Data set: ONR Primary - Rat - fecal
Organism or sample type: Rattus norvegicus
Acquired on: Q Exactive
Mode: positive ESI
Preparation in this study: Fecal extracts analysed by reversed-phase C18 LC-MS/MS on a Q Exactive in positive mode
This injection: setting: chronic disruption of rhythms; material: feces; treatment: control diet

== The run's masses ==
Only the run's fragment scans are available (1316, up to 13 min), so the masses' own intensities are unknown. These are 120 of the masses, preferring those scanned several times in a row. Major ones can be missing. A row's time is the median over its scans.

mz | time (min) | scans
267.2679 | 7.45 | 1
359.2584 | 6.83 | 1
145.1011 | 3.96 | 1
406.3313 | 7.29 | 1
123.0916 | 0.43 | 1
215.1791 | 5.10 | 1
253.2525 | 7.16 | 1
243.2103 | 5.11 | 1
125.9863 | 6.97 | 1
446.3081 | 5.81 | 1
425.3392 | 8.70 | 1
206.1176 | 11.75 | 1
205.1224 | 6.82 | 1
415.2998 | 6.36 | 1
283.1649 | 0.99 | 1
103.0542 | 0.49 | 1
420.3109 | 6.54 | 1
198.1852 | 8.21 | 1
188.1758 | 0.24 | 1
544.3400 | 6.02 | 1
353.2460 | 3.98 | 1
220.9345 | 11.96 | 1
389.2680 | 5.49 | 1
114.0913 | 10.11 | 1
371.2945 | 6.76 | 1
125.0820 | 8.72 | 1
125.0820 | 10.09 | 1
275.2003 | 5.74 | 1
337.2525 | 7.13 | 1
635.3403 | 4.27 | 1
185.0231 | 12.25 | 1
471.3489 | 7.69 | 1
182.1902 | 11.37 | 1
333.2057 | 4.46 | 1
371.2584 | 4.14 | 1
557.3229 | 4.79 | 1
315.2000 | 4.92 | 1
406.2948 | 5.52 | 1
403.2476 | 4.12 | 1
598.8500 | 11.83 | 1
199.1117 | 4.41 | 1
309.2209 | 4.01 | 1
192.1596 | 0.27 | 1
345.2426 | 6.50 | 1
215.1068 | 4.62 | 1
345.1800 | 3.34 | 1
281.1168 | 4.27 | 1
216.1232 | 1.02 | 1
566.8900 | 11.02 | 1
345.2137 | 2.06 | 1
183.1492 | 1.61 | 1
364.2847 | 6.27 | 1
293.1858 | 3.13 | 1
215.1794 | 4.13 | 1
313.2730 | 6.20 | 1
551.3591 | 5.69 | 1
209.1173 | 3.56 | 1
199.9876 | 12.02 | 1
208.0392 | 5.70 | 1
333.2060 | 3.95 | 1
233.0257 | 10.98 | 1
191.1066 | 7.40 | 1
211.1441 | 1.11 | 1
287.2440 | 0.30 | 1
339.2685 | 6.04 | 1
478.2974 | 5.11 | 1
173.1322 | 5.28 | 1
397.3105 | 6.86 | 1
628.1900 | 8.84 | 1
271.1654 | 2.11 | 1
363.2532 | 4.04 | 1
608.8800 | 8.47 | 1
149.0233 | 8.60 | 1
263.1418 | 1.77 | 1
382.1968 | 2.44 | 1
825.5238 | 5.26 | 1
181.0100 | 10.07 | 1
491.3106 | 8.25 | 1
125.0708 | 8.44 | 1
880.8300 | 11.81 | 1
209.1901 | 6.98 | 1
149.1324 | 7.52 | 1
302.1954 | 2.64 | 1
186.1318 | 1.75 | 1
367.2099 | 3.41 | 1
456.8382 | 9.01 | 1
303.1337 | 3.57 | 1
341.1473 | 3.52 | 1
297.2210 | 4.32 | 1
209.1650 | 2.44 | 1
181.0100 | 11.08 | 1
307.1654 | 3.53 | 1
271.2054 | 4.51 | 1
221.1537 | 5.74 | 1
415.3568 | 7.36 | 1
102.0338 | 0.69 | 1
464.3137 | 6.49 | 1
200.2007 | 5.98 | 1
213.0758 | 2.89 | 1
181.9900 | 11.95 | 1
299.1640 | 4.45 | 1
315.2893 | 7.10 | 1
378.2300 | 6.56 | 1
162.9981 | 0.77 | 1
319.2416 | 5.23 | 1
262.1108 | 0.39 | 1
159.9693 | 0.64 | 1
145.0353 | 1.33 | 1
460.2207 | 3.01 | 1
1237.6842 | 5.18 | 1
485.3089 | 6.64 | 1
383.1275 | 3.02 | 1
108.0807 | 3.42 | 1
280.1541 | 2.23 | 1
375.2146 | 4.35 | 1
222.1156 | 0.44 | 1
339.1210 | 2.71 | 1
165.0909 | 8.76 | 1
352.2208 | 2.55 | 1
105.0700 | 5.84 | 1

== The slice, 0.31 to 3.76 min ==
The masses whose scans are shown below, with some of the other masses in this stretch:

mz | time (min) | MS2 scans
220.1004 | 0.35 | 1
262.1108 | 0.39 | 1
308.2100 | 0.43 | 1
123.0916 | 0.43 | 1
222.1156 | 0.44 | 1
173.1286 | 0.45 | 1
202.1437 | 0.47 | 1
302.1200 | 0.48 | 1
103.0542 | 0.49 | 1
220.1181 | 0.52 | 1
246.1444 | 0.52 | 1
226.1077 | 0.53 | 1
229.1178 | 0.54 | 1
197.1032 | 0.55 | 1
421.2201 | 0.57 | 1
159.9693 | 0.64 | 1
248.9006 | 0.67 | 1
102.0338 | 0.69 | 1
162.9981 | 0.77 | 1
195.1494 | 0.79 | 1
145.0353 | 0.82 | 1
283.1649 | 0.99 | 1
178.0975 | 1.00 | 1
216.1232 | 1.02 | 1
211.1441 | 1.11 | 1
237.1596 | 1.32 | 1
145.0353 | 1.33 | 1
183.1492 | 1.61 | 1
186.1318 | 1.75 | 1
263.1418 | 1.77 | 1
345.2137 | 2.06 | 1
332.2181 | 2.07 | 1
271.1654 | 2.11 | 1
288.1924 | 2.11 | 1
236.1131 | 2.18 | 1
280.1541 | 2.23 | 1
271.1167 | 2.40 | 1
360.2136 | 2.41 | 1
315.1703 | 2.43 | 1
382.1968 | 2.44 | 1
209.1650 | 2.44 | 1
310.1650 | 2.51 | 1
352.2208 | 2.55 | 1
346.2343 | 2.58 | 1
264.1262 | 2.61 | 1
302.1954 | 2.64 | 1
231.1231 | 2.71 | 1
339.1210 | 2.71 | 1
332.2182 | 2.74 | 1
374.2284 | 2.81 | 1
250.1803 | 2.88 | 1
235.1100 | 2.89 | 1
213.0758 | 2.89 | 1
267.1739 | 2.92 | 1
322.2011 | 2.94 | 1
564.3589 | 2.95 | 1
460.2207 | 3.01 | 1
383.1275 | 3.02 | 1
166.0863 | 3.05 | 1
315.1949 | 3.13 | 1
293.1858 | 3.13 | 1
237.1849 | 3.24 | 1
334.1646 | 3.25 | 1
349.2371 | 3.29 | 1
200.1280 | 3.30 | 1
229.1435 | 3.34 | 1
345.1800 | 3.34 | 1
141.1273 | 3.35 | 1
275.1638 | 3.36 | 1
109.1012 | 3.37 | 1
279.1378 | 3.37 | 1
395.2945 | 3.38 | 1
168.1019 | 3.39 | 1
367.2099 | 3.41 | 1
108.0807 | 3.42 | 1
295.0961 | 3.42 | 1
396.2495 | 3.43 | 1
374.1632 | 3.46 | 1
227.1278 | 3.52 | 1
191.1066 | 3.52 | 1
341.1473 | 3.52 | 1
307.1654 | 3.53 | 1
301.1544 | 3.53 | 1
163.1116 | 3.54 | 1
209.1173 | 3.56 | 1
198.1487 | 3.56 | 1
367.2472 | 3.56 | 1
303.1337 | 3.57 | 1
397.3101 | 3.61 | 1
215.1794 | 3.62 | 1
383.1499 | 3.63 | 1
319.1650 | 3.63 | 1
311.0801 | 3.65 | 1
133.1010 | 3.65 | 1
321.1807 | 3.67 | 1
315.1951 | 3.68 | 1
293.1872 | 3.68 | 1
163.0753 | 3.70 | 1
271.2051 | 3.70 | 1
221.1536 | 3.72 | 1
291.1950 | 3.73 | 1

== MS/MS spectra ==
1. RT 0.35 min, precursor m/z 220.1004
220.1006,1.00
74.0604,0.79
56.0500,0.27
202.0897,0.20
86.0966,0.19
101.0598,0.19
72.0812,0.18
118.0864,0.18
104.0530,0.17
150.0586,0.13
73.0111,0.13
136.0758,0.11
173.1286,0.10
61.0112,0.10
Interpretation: Ion C9H18NO3S+, likely [M+H]+ of C9H17NO3S; structure open. Estimated probability 0.77.
Fragment ions:
56.0500 C3H6N+ (C6H12O3S lost)
61.0112 C2H5S+ (C7H13NO3 lost)
72.0812 C4H10N+ (C5H8O3S lost)
73.0111 C3H5S+ (C6H13NO3 lost)
74.0604 C3H8NO+ (C6H10O2S lost)
86.0966 C5H12N+ (C4H6O3S lost)
101.0598 C5H9O2+ (C4H9NOS lost)
104.0530 C4H10NS+ (C5H8O3 lost)
118.0864 C5H12NO2+ (C4H6OS lost)
136.0758 C8H10NO+
150.0586 C5H12NO2S+ (C4H6O lost)
202.0897 C9H16NO2S+ (H2O lost)
220.1006 precursor

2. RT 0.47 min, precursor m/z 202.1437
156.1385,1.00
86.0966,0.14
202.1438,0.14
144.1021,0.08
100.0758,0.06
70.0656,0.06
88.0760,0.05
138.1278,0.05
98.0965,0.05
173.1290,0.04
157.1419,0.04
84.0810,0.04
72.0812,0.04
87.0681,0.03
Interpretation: Level 3: related to the [M+H]+ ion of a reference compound, CCC(C)C(NCC(O)C(O)CO)C(=O)O, with -H2O2 (-34.0055 Da). That gives C10H19NO3 ([M+H]+). Reads as H2O2 fewer. The formula is firmer than the structure.
Fragment ions:
70.0656 C4H8N+ (C6H12O3 lost)
86.0966 C5H12N+ (C5H8O3 lost)
98.0965 C6H12N+ (C4H8O3 lost)
138.1278 C9H16N+ (CH2O2 + H2O lost)
144.1021 C7H14NO2+ (C3H6O lost)
156.1385 C9H18NO+ (CH2O2 lost)
202.1438 precursor

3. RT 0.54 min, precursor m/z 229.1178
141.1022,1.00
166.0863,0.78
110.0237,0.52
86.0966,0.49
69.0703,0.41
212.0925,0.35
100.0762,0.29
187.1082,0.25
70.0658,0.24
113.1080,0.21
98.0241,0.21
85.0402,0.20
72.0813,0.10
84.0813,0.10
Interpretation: Ion formula C10H17N2O4+; adduct and structure open. Estimated probability 1.00. Likely class: Carboxylic acids and derivatives.
Fragment ions:
69.0703 C5H9+ (C5H8N2O4 lost)
70.0658 C4H8N+ (C6H9NO4 lost)
72.0813 C4H10N+ (C6H7NO4 lost)
84.0813 C5H10N+ (C5H7NO4 lost)
85.0402 C3H5N2O+ (C7H12O3 lost)
86.0966 C5H12N+ (C5H5NO4 lost)
98.0241 C4H4NO2+ (C6H13NO2 lost)
100.0762 C5H10NO+ (C5H7NO3 lost)
110.0237 C5H4NO2+ (C5H13NO2 lost)
113.1080 C6H13N2+ (C4H4O4 lost)
141.1022 C7H13N2O+ (C3H4O3 lost)
166.0863 C9H12NO2+ (CH5NO2 lost)
187.1082 C8H15N2O3+ (C2H2O lost)
212.0925 C10H14NO4+ (NH3 lost)

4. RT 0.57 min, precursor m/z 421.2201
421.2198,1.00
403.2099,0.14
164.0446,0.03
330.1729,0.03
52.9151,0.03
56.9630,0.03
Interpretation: Ion formula C21H34NaO7+; adduct and structure open. Estimated probability 0.91.
Fragment ions:
403.2099 C21H32NaO6+ (H2O lost)
421.2198 precursor

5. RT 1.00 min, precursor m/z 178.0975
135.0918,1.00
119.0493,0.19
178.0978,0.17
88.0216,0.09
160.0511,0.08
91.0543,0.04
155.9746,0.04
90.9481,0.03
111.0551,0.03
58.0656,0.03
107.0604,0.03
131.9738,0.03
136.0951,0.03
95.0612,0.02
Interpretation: Ion formula C9H12N3O+; adduct and structure open. Estimated probability 0.98.
Fragment ions:
119.0493 C8H7O+ (CH5N3 lost)
135.0918 C8H11N2+ (HNCO lost)
178.0978 precursor

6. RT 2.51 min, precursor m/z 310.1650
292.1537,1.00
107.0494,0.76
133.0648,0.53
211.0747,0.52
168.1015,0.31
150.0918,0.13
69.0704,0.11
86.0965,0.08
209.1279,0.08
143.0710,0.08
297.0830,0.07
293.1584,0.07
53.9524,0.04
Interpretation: Best ion formula, uncertain: C16H24NO5+. Estimated probability 0.79.
Fragment ions:
69.0704 C5H9+
86.0965 C5H12N+
107.0494 C7H7O+
133.0648 C9H9O+ (C7H15NO4 lost)
143.0710 C7H11O3+ (C9H13NO2 lost)
150.0918 C9H12NO+ (C7H12O4 lost)
168.1015 C9H14NO2+ (C7H10O3 lost)
211.0747 C14H11O2+
292.1537 C16H22NO4+ (H2O lost)

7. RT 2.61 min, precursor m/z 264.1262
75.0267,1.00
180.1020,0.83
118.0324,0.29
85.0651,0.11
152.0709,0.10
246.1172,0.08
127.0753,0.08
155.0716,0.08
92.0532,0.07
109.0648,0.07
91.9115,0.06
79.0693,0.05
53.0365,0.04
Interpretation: Ion C11H22NO4S+, likely [M+H]+ of C11H21NO4S; structure open. Estimated probability 0.90.
Fragment ions:
75.0267 C3H7S+ (C8H15NO4 lost)
85.0651 C5H9O+ (C6H13NO3S lost)
92.0532 C3H10NS+ (C8H12O4 lost)
109.0648 C7H9O+
118.0324 C4H8NOS+ (C7H14O3 lost)
127.0753 C7H11O2+ (C4H11NO2S lost)
152.0709 C8H10NO2+
180.1020 C10H14NO2+
246.1172 C11H20NO3S+ (H2O lost)

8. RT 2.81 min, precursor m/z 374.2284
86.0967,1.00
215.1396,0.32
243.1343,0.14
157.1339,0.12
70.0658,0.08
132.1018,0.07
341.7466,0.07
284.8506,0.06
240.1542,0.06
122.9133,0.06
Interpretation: Ion C17H32N3O6+, likely [M+H]+ of C17H31N3O6; structure open. Estimated probability 0.92.
Fragment ions:
70.0658 C4H8N+
86.0967 C5H12N+
132.1018 C6H14NO2+
157.1339 C8H17N2O+
215.1396 C10H19N2O3+ (C7H13NO3 lost)
243.1343 C11H19N2O4+ (C6H13NO2 lost)

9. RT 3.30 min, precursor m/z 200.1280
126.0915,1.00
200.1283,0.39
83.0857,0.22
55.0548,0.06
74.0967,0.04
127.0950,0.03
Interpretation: Ion formula C10H18NO3+; adduct and structure open. Estimated probability 1.00.
Fragment ions:
55.0548 C4H7+ (C6H11NO3 lost)
83.0857 C6H11+ (C4H7NO3 lost)
126.0915 C7H12NO+ (C3H6O2 lost)
200.1283 precursor

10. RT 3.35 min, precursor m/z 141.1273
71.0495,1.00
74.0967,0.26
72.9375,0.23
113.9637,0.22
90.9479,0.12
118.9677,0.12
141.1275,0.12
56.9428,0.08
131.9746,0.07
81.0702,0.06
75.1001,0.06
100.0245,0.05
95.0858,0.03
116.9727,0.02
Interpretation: Ion C9H17O+, likely [M+H]+ of C9H16O; structure open. Estimated probability 0.97. Likely class: Organooxygen compounds.
Fragment ions:
71.0495 C4H7O+ (C5H10 lost)
81.0702 C6H9+ (C3H8O lost)
141.1275 precursor
Ranked candidates for C9H16O [M+H]+:
3-nonen-2-one, CCCCCC=CC(C)=O (47%)
nona-1,3-dien-1-ol, CCCCCC=CC=CO (9%)
6-methylocta-1,3-dien-1-ol, CCC(C)CC=CC=CO (7%)
6-methyloct-3-en-2-one, CCC(C)CC=CC(C)=O (3%)
something else (34%)

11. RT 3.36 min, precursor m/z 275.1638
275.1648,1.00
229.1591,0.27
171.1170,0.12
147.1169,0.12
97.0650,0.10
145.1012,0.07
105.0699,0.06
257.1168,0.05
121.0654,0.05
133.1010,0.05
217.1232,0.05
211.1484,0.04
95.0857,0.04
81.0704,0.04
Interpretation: Ion formula C17H23O3+; adduct and structure open. Estimated probability 1.00.
Fragment ions:
81.0704 C6H9+ (C11H14O3 lost)
95.0857 C7H11+ (C10H12O3 lost)
97.0650 C6H9O+ (C11H14O2 lost)
105.0699 C8H9+ (C9H14O3 lost)
121.0654 C8H9O+ (C9H14O2 lost)
133.1010 C10H13+ (C7H10O3 lost)
145.1012 C11H13+ (C6H10O3 lost)
147.1169 C11H15+ (C6H8O3 lost)
171.1170 C13H15+ (C4H8O3 lost)
211.1484 C16H19+ (CH2O2 + H2O lost)
217.1232 C14H17O2+ (C3H6O lost)
229.1591 C16H21O+ (CH2O2 lost)
275.1648 precursor

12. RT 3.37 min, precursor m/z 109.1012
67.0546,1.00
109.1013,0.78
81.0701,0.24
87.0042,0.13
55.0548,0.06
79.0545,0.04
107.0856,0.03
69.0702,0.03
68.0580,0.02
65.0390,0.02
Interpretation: Ion formula C8H13+; adduct and structure open. Estimated probability 1.00.
Fragment ions:
55.0548 C4H7+ (C4H6 lost)
67.0546 C5H7+ (C3H6 lost)
79.0545 C6H7+ (C2H6 lost)
81.0701 C6H9+ (C2H4 lost)
109.1013 precursor

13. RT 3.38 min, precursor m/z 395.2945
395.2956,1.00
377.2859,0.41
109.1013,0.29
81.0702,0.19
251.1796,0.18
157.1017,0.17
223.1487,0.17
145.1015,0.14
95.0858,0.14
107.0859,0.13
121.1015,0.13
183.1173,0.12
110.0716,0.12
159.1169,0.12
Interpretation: Ion formula C27H39O2+; adduct and structure open. Estimated probability 0.99. Likely class: Steroids and steroid derivatives.
Fragment ions:
81.0702 C6H9+
95.0858 C7H11+
107.0859 C8H11+
109.1013 C8H13+
121.1015 C9H13+
145.1015 C11H13+
157.1017 C12H13+
159.1169 C12H15+
183.1173 C14H15+
223.1487 C17H19+ (C10H20O2 lost)
251.1796 C19H23+ (C8H16O2 lost)
377.2859 C27H37O+ (H2O lost)
395.2956 precursor

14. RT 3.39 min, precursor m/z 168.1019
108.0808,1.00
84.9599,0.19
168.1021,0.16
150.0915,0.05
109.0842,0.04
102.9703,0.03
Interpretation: Ion C9H14NO2+, likely [M+H]+ of C9H13NO2; structure open. Estimated probability 0.99.
Fragment ions:
108.0808 C7H10N+ (C2H4O2 lost)
150.0915 C9H12NO+ (H2O lost)
168.1021 precursor

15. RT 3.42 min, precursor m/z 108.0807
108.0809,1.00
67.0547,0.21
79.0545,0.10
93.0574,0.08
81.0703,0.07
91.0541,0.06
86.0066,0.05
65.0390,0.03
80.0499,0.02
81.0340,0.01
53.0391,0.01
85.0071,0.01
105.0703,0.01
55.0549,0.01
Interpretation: Ion formula C7H10N+; adduct and structure open. Estimated probability 1.00.
Fragment ions:
53.0391 C4H5+ (C3H5N lost)
65.0390 C5H5+ (C2H5N lost)
67.0547 C5H7+ (C2H3N lost)
79.0545 C6H7+ (CH3N lost)
80.0499 C5H6N+ (C2H4 lost)
81.0703 C6H9+ (HCN lost)
91.0541 C7H7+ (NH3 lost)
93.0574 C6H7N+•
108.0809 precursor

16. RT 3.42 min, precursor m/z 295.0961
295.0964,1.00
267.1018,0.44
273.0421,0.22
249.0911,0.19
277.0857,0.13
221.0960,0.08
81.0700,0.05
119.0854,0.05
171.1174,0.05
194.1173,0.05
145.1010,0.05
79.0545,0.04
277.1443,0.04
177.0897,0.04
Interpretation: Ion formula C18H15O4+; adduct and structure open. Estimated probability 0.96.
Fragment ions:
79.0545 C6H7+
81.0700 C6H9+
221.0960 C16H13O+ (C2H2O3 lost)
249.0911 C17H13O2+ (CH2O2 lost)
267.1018 C17H15O3+ (CO lost)
277.0857 C18H13O3+ (H2O lost)
295.0964 precursor
Ranked candidates for C18H14O4 [M+H]+:
HMTQ, C=C1c2ccc3c(c2CCC1O)C(=O)C(=O)c1c(C)coc1-3 (18%)
C=C1CCCc2c1ccc1c2C(=O)C(=O)c2c(CO)coc2-1 (4%)
something else (78%)

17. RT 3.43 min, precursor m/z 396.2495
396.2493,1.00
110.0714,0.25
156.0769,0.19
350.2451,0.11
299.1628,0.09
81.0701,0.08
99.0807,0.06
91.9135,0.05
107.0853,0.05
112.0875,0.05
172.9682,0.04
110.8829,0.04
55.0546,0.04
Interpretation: Ion C20H34N3O5+, likely [M+H]+ of C20H33N3O5; structure open. Estimated probability 0.91.
Fragment ions:
55.0546 C4H7+
81.0701 C6H9+
99.0807 C6H11O+
107.0853 C8H11+
110.0714 C5H8N3+
112.0875 C5H10N3+
156.0769 C6H10N3O2+
299.1628 C17H21N3O2+•
350.2451 C19H32N3O3+ (CH2O2 lost)
396.2493 precursor
Ranked candidates for C20H33N3O5 [M+H]+:
O=C(O)CCCCCCCCCCCCC(=O)NC(Cc1cnc[nH]1)C(=O)O (in silico) (18%)
CCCCCCCCCCOC(=O)CCC(=O)NC(Cc1cnc[nH]1)C(=O)O (in silico) (3%)
something else (79%)

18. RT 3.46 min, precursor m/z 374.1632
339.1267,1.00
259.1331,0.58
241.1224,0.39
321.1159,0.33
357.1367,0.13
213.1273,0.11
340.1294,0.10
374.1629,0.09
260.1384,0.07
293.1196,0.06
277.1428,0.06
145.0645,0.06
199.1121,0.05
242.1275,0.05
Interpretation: Ion formula C17H28NO6S+; adduct and structure open. Estimated probability 0.98.
Fragment ions:
145.0645 C10H9O+
199.1121 C14H15O+
213.1273 C15H17O+
241.1224 C16H17O2+
259.1331 C16H19O3+
277.1428 C16H21O4+
293.1196 C16H21O3S+
321.1159 C17H21O4S+ (2 H2O + NH3 lost)
339.1267 C17H23O5S+ (H2O + NH3 lost)
357.1367 C17H25O6S+ (NH3 lost)
374.1629 precursor

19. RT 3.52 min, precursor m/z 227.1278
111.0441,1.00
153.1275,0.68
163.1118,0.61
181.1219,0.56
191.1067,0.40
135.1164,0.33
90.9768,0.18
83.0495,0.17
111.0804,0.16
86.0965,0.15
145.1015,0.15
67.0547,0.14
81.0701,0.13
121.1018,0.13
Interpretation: Ion C12H19O4+; neutral C12H18O4, RDBE 4; structure open.
Fragment ions:
67.0547 C5H7+ (C7H12O4 lost)
81.0701 C6H9+ (C6H10O4 lost)
83.0495 C5H7O+ (C7H12O3 lost)
111.0441 C6H7O2+ (C6H12O2 lost)
111.0804 C7H11O+ (C5H8O3 lost)
121.1018 C9H13+ (C3H6O4 lost)
135.1164 C10H15+ (C2H4O4 lost)
145.1015 C11H13+
153.1275 C10H17O+ (C2H2O3 lost)
163.1118 C11H15O+ (CH2O2 + H2O lost)
181.1219 C11H17O2+ (CH2O2 lost)
191.1067 C12H15O2+ (2 H2O lost)

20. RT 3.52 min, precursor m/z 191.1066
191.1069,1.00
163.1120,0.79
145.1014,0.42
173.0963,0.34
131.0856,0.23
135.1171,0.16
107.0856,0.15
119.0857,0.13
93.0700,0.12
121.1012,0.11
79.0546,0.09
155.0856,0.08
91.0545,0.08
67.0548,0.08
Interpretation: Ion formula C12H15O2+; adduct and structure open. Estimated probability 1.00.
Fragment ions:
67.0548 C5H7+ (C7H8O2 lost)
79.0546 C6H7+ (C6H8O2 lost)
91.0545 C7H7+ (C5H8O2 lost)
93.0700 C7H9+ (C5H6O2 lost)
107.0856 C8H11+ (C4H4O2 lost)
119.0857 C9H11+ (C3H4O2 lost)
121.1012 C9H13+ (C3H2O2 lost)
131.0856 C10H11+ (C2H4O2 lost)
135.1171 C10H15+ (C2O2 lost)
145.1014 C11H13+ (CH2O2 lost)
155.0856 C12H11+ (2 H2O lost)
163.1120 C11H15O+ (CO lost)
173.0963 C12H13O+ (H2O lost)
191.1069 precursor

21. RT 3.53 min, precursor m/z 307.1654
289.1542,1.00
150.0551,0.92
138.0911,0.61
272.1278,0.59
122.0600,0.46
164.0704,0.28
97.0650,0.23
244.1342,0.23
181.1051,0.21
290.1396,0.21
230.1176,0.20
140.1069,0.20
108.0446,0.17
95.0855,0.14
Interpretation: Ion formula C16H23N2O4+; adduct and structure open. Estimated probability 0.98.
Fragment ions:
95.0855 C7H11+
97.0650 C6H9O+
108.0446 C6H6NO+ (C10H17NO3 lost)
122.0600 C7H8NO+ (C9H15NO3 lost)
138.0911 C8H12NO+ (C8H11NO3 lost)
140.1069 C8H14NO+ (C8H9NO3 lost)
150.0551 C8H8NO2+ (C8H15NO2 lost)
164.0704 C9H10NO2+ (C7H13NO2 lost)
230.1176 C14H16NO2+ (C2H7NO2 lost)
244.1342 C15H18NO2+ (CH5NO2 lost)
272.1278 C16H18NO3+ (H2O + NH3 lost)
289.1542 C16H21N2O3+ (H2O lost)
290.1396 C16H20NO4+ (NH3 lost)

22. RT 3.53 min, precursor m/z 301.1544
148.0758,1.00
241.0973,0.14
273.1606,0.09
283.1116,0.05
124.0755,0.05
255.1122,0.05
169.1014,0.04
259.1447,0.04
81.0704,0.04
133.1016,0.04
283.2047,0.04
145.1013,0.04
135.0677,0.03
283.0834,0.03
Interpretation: Ion formula C17H21N2O3+; adduct and structure open. Estimated probability 1.00.
Fragment ions:
81.0704 C6H9+
124.0755 C7H10NO+ (C10H11NO2 lost)
148.0758 C9H10NO+ (C8H11NO2 lost)
169.1014 C13H13+ (C4H8N2O3 lost)
241.0973 C14H13N2O2+ (C3H8O lost)
255.1122 C15H15N2O2+ (C2H6O lost)
259.1447 C15H19N2O2+ (C2H2O lost)
273.1606 C16H21N2O2+ (CO lost)

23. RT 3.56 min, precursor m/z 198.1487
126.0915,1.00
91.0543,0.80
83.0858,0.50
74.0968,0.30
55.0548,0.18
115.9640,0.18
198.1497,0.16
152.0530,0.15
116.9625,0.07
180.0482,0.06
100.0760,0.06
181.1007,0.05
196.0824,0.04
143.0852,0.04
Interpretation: Ion formula C11H20NO2+; adduct and structure open. Estimated probability 0.99.
Fragment ions:
55.0548 C4H7+ (C7H13NO2 lost)
74.0968 C4H12N+ (C7H8O2 lost)
83.0858 C6H11+ (C5H9NO2 lost)
91.0543 C7H7+
100.0760 C5H10NO+ (C6H10O lost)
126.0915 C7H12NO+ (C4H8O lost)
198.1497 precursor

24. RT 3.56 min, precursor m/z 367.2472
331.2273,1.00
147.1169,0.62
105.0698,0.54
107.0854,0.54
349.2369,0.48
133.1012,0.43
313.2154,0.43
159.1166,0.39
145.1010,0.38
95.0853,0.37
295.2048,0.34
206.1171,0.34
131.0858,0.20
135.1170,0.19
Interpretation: Ion C21H35O5+, likely [M+H]+ of C21H34O5; structure open. Estimated probability 0.96.
Fragment ions:
95.0853 C7H11+
105.0698 C8H9+
107.0854 C8H11+
131.0858 C10H11+
133.1012 C10H13+
135.1170 C10H15+
145.1010 C11H13+
147.1169 C11H15+
159.1166 C12H15+
295.2048 C21H27O+
313.2154 C21H29O2+ (3 H2O lost)
331.2273 C21H31O3+ (2 H2O lost)
349.2369 C21H33O4+ (H2O lost)
Ranked candidates for C21H34O5 [M+H]+:
Cortolone, CC12CCC(O)CC1CCC1C2C(=O)CC2(C)C1CCC2(O)C(O)CO (19%)
CC12CC(=O)C3C(CCC4C(O)C(O)CCC43C)C1CCC2C(O)CO (in silico) (3%)
something else (78%)

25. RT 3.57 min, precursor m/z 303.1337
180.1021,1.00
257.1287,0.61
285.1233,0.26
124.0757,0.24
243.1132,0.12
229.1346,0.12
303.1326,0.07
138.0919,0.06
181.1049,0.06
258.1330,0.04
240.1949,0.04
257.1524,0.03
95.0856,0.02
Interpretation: Ion C16H19N2O4+, likely [M+H]+ of C16H18N2O4; structure open. Estimated probability 0.92.
Fragment ions:
124.0757 C7H10NO+ (C9H9NO3 lost)
138.0919 C8H12NO+ (C8H7NO3 lost)
180.1021 C10H14NO2+ (C6H5NO2 lost)
229.1346 C14H17N2O+ (C2H2O3 lost)
243.1132 C14H15N2O2+ (C2H4O2 lost)
257.1287 C15H17N2O2+ (CH2O2 lost)
285.1233 C16H17N2O3+ (H2O lost)
303.1326 precursor
Ranked candidates for C16H18N2O4 [M+H]+:
C=CC1=C(C)C(=CC2=C(C)C(CCC(=O)O)C(=O)N2)NC1=O (17%)
something else (83%)

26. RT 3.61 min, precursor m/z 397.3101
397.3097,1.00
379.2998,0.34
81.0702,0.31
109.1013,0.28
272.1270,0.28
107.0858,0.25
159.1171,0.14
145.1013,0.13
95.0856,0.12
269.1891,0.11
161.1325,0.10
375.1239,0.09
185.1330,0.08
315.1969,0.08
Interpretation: Ion formula C27H41O2+; adduct and structure open. Estimated probability 1.00. Likely class: Steroids and steroid derivatives.
Fragment ions:
81.0702 C6H9+
95.0856 C7H11+
107.0858 C8H11+
109.1013 C8H13+
145.1013 C11H13+
159.1171 C12H15+
161.1325 C12H17+
185.1330 C14H17+
269.1891 C19H25O+ (C8H16O lost)
379.2998 C27H39O+ (H2O lost)
397.3097 precursor

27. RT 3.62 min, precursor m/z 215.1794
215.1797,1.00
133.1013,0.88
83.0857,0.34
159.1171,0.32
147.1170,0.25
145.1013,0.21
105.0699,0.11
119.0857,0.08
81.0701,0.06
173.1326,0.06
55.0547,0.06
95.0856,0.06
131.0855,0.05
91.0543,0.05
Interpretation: Ion formula C16H23+; adduct and structure open. Estimated probability 1.00.
Fragment ions:
55.0547 C4H7+ (C12H16 lost)
81.0701 C6H9+ (C10H14 lost)
83.0857 C6H11+ (C10H12 lost)
91.0543 C7H7+ (C9H16 lost)
95.0856 C7H11+ (C9H12 lost)
105.0699 C8H9+ (C8H14 lost)
119.0857 C9H11+ (C7H12 lost)
131.0855 C10H11+ (C6H12 lost)
133.1013 C10H13+ (C6H10 lost)
145.1013 C11H13+ (C5H10 lost)
147.1170 C11H15+ (C5H8 lost)
159.1171 C12H15+ (C4H8 lost)
173.1326 C13H17+ (C3H6 lost)
215.1797 precursor

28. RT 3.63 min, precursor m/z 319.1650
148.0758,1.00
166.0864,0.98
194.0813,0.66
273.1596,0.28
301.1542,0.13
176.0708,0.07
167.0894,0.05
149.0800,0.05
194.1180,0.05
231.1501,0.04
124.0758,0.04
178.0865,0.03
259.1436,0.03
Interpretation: Ion C17H23N2O4+, likely [M+H]+ of C17H22N2O4; structure open. Estimated probability 0.95.
Fragment ions:
124.0758 C7H10NO+ (C10H13NO3 lost)
148.0758 C9H10NO+ (C8H13NO3 lost)
166.0864 C9H12NO2+ (C8H11NO2 lost)
176.0708 C10H10NO2+ (C7H13NO2 lost)
194.0813 C10H12NO3+ (C7H11NO lost)
194.1180 C11H16NO2+ (C6H7NO2 lost)
231.1501 C14H19N2O+ (C3H4O3 lost)
273.1596 C16H21N2O2+ (CH2O2 lost)
301.1542 C17H21N2O3+ (H2O lost)

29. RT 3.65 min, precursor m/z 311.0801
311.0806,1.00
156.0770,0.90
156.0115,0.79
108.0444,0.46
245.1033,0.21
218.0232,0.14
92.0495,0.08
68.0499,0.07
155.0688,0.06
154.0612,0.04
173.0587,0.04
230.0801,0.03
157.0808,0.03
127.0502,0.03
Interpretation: [M+H]+, C12H14N4O4S, COc1cc(NS(=O)(=O)c2ccc(N)cc2)nc(OC)n1, Sulfadimethoxine [level 2] Ambiguous: Sulfadoxine (COc1ncnc(NS(=O)(=O)c2ccc(N)cc2)c1OC) fits too.
Fragment ions:
92.0495 C6H6N+
108.0444 C6H6NO+
127.0502 C5H7N2O2+ (C7H8N2O2S lost)
154.0612 C6H8N3O2+ (C6H7NO2S lost)
156.0115 C6H6NO2S+ (C6H9N3O2 lost)
156.0770 C6H10N3O2+ (C6H5NO2S lost)
218.0232 C6H8N3O4S+ (C6H7N lost)
245.1033 C12H13N4O2+ (H2O2S lost)
311.0806 precursor

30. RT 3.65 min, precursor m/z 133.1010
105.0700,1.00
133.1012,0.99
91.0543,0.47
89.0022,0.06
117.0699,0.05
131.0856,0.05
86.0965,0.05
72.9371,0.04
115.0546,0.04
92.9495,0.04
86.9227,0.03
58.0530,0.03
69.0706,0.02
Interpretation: Ion formula C10H13+; adduct and structure open. Estimated probability 1.00.
Fragment ions:
91.0543 C7H7+ (C3H6 lost)
105.0700 C8H9+ (C2H4 lost)
117.0699 C9H9+ (CH4 lost)
133.1012 precursor

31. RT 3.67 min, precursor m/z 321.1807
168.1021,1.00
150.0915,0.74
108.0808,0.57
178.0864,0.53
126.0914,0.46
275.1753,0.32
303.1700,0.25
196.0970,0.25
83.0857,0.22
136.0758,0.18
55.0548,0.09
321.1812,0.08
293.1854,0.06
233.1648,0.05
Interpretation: Ion C17H25N2O4+, likely [M+H]+ of C17H24N2O4; structure open. Estimated probability 0.92.
Fragment ions:
55.0548 C4H7+
83.0857 C6H11+
108.0808 C7H10N+
126.0914 C7H12NO+ (C10H13NO3 lost)
136.0758 C8H10NO+ (C9H15NO3 lost)
150.0915 C9H12NO+ (C8H13NO3 lost)
168.1021 C9H14NO2+ (C8H11NO2 lost)
178.0864 C10H12NO2+ (C7H13NO2 lost)
196.0970 C10H14NO3+ (C7H11NO lost)
233.1648 C14H21N2O+ (C3H4O3 lost)
275.1753 C16H23N2O2+ (CH2O2 lost)
293.1854 C16H25N2O3+ (CO lost)
303.1700 C17H23N2O3+ (H2O lost)
321.1812 precursor

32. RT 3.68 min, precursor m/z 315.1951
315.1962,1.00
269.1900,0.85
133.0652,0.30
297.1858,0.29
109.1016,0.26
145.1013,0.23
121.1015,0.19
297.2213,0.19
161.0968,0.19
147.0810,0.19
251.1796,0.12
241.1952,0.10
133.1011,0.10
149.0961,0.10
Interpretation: Ion formula C20H27O3+; adduct and structure open. Estimated probability 1.00.
Fragment ions:
109.1016 C8H13+
121.1015 C9H13+ (C11H14O3 lost)
133.0652 C9H9O+ (C11H18O2 lost)
133.1011 C10H13+ (C10H14O3 lost)
145.1013 C11H13+ (C9H14O3 lost)
147.0810 C10H11O+ (C10H16O2 lost)
149.0961 C10H13O+ (C10H14O2 lost)
161.0968 C11H13O+ (C9H14O2 lost)
241.1952 C18H25+ (C2H2O3 lost)
251.1796 C19H23+ (CH2O2 + H2O lost)
269.1900 C19H25O+ (CH2O2 lost)
297.1858 C20H25O2+ (H2O lost)
315.1962 precursor

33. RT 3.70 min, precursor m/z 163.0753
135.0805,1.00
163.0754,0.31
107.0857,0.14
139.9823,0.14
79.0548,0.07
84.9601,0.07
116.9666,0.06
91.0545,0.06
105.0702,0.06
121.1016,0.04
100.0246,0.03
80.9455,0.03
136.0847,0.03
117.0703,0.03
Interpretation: Ion formula C10H11O2+; adduct and structure open. Estimated probability 1.00.
Fragment ions:
79.0548 C6H7+ (C4H4O2 lost)
91.0545 C7H7+ (C3H4O2 lost)
105.0702 C8H9+ (C2H2O2 lost)
107.0857 C8H11+ (C2O2 lost)
135.0805 C9H11O+ (CO lost)
163.0754 precursor

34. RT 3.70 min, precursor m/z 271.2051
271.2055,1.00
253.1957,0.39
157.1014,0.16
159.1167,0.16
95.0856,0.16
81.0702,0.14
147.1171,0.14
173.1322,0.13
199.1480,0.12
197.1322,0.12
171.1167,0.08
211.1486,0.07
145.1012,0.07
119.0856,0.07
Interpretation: Ion formula C19H27O+; adduct and structure open. Estimated probability 1.00.
Fragment ions:
81.0702 C6H9+ (C13H18O lost)
95.0856 C7H11+ (C12H16O lost)
119.0856 C9H11+ (C10H16O lost)
145.1012 C11H13+ (C8H14O lost)
147.1171 C11H15+ (C8H12O lost)
157.1014 C12H13+ (C7H14O lost)
159.1167 C12H15+ (C7H12O lost)
171.1167 C13H15+ (C6H12O lost)
173.1322 C13H17+ (C6H10O lost)
197.1322 C15H17+ (C4H10O lost)
199.1480 C15H19+ (C4H8O lost)
211.1486 C16H19+ (C3H8O lost)
253.1957 C19H25+ (H2O lost)
271.2055 precursor

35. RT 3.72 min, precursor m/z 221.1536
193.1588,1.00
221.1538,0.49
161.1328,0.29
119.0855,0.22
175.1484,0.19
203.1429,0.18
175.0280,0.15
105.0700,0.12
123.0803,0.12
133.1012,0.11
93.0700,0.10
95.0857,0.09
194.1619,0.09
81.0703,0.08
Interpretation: Ion formula C14H21O2+; adduct and structure open. Estimated probability 1.00.
Fragment ions:
81.0703 C6H9+ (C8H12O2 lost)
93.0700 C7H9+ (C7H12O2 lost)
95.0857 C7H11+ (C7H10O2 lost)
105.0700 C8H9+ (C6H12O2 lost)
119.0855 C9H11+ (C5H10O2 lost)
123.0803 C8H11O+ (C6H10O lost)
133.1012 C10H13+ (C4H8O2 lost)
161.1328 C12H17+ (C2H4O2 lost)
175.1484 C13H19+ (CH2O2 lost)
193.1588 C13H21O+ (CO lost)
203.1429 C14H19O+ (H2O lost)
221.1538 precursor

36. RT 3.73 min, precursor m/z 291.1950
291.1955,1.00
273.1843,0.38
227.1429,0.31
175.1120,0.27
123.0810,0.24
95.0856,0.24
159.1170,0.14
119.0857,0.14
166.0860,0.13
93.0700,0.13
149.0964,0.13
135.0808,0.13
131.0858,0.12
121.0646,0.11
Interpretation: Ion formula C18H27O3+; adduct and structure open. Estimated probability 1.00.
Fragment ions:
93.0700 C7H9+ (C11H18O3 lost)
95.0856 C7H11+ (C11H16O3 lost)
119.0857 C9H11+ (C9H16O3 lost)
121.0646 C8H9O+ (C10H18O2 lost)
123.0810 C8H11O+ (C10H16O2 lost)
131.0858 C10H11+ (C8H16O3 lost)
135.0808 C9H11O+ (C9H16O2 lost)
149.0964 C10H13O+ (C8H14O2 lost)
159.1170 C12H15+ (C6H12O3 lost)
175.1120 C12H15O+ (C6H12O2 lost)
227.1429 C16H19O+
273.1843 C18H25O2+ (H2O lost)
291.1955 precursor

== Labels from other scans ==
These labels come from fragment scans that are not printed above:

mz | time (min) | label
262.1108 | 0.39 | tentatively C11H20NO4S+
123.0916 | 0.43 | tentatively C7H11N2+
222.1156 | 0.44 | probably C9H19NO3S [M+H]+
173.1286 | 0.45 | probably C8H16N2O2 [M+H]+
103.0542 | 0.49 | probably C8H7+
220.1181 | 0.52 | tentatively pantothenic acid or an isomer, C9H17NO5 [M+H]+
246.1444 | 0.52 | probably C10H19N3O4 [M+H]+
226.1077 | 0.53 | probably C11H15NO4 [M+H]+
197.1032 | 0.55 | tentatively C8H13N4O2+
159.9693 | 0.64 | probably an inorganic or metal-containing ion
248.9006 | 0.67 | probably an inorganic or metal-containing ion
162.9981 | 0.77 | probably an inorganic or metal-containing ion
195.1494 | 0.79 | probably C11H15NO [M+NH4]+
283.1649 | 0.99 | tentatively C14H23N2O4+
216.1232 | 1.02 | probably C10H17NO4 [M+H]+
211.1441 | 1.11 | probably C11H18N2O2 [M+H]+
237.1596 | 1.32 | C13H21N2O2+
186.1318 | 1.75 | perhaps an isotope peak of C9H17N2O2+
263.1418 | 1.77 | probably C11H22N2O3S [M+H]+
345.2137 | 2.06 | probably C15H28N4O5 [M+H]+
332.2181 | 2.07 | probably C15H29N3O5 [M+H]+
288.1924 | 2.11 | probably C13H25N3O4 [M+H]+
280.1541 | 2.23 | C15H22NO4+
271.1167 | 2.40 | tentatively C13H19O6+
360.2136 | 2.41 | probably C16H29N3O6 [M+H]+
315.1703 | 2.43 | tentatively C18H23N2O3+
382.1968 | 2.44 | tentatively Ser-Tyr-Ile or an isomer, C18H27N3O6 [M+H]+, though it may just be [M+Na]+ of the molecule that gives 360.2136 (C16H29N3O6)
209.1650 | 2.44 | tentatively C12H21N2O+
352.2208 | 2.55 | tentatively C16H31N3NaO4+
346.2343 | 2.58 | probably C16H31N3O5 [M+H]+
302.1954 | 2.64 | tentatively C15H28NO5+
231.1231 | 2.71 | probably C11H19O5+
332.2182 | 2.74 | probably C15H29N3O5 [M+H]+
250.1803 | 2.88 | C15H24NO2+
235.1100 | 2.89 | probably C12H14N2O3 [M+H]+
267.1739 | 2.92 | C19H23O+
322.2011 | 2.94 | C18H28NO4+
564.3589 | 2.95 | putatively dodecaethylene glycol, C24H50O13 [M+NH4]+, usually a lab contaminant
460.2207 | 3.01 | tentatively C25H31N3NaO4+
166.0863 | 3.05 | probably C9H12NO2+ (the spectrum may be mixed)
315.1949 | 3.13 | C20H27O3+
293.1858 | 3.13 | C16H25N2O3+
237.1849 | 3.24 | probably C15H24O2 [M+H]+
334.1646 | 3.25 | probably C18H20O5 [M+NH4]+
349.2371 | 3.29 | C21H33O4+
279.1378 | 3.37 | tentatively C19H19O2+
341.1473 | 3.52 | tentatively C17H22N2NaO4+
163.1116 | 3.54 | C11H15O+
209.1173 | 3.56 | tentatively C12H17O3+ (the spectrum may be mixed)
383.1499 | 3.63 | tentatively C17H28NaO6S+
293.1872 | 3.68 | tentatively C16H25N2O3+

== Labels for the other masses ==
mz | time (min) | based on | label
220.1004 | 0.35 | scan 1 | probably C9H17NO3S [M+H]+
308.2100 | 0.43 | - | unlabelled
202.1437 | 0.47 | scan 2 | probably C10H19NO3 [M+H]+
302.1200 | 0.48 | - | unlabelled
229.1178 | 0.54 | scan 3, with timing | probably [M+H-NH3]+ of the molecule that gives 246.1444 (C10H19N3O4)
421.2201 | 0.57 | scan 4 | C21H34NaO7+
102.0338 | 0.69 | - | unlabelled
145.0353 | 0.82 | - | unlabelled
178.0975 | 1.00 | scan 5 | C9H12N3O+
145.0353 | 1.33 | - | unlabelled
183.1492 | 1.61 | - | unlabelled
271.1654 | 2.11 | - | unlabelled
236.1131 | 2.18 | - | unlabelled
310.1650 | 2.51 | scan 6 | tentatively C16H24NO5+
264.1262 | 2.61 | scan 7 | probably C11H21NO4S [M+H]+
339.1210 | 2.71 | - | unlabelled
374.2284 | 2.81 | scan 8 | probably C17H31N3O6 [M+H]+
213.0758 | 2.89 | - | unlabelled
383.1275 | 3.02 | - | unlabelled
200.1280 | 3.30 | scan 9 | C10H18NO3+
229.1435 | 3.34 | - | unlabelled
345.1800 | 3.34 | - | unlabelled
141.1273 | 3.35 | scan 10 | probably C9H16O [M+H]+
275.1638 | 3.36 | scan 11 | C17H23O3+
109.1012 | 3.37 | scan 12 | C8H13+
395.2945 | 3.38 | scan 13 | C27H39O2+
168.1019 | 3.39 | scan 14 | probably C9H13NO2 [M+H]+
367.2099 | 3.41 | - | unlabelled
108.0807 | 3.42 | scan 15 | C7H10N+
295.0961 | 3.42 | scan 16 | C18H15O4+
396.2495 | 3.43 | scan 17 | probably C20H33N3O5 [M+H]+
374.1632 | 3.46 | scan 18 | C17H28NO6S+
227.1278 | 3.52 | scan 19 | C12H19O4+
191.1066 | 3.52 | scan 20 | C12H15O2+
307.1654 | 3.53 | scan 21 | C16H23N2O4+
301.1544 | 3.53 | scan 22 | C17H21N2O3+
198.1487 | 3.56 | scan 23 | C11H20NO2+
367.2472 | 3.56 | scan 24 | probably C21H34O5 [M+H]+
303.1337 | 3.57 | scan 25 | probably C16H18N2O4 [M+H]+
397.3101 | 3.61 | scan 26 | C27H41O2+
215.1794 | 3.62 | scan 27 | C16H23+
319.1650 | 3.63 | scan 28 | probably C17H22N2O4 [M+H]+
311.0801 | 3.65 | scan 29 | putatively Sulfadimethoxine or an isomer, C12H14N4O4S [M+H]+, often an added standard
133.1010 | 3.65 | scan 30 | C10H13+
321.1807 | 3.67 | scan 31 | probably C17H24N2O4 [M+H]+
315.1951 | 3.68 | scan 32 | C20H27O3+
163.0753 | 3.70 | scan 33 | C10H11O2+
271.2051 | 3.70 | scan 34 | C19H27O+
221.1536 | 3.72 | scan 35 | C14H21O2+
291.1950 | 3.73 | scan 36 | C18H27O3+

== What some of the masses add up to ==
- At 0.52 min, 2 masses probably come from one molecule, C10H19N3O4: 246.1444 [M+H]+ and 229.1178 [M+H-NH3]+.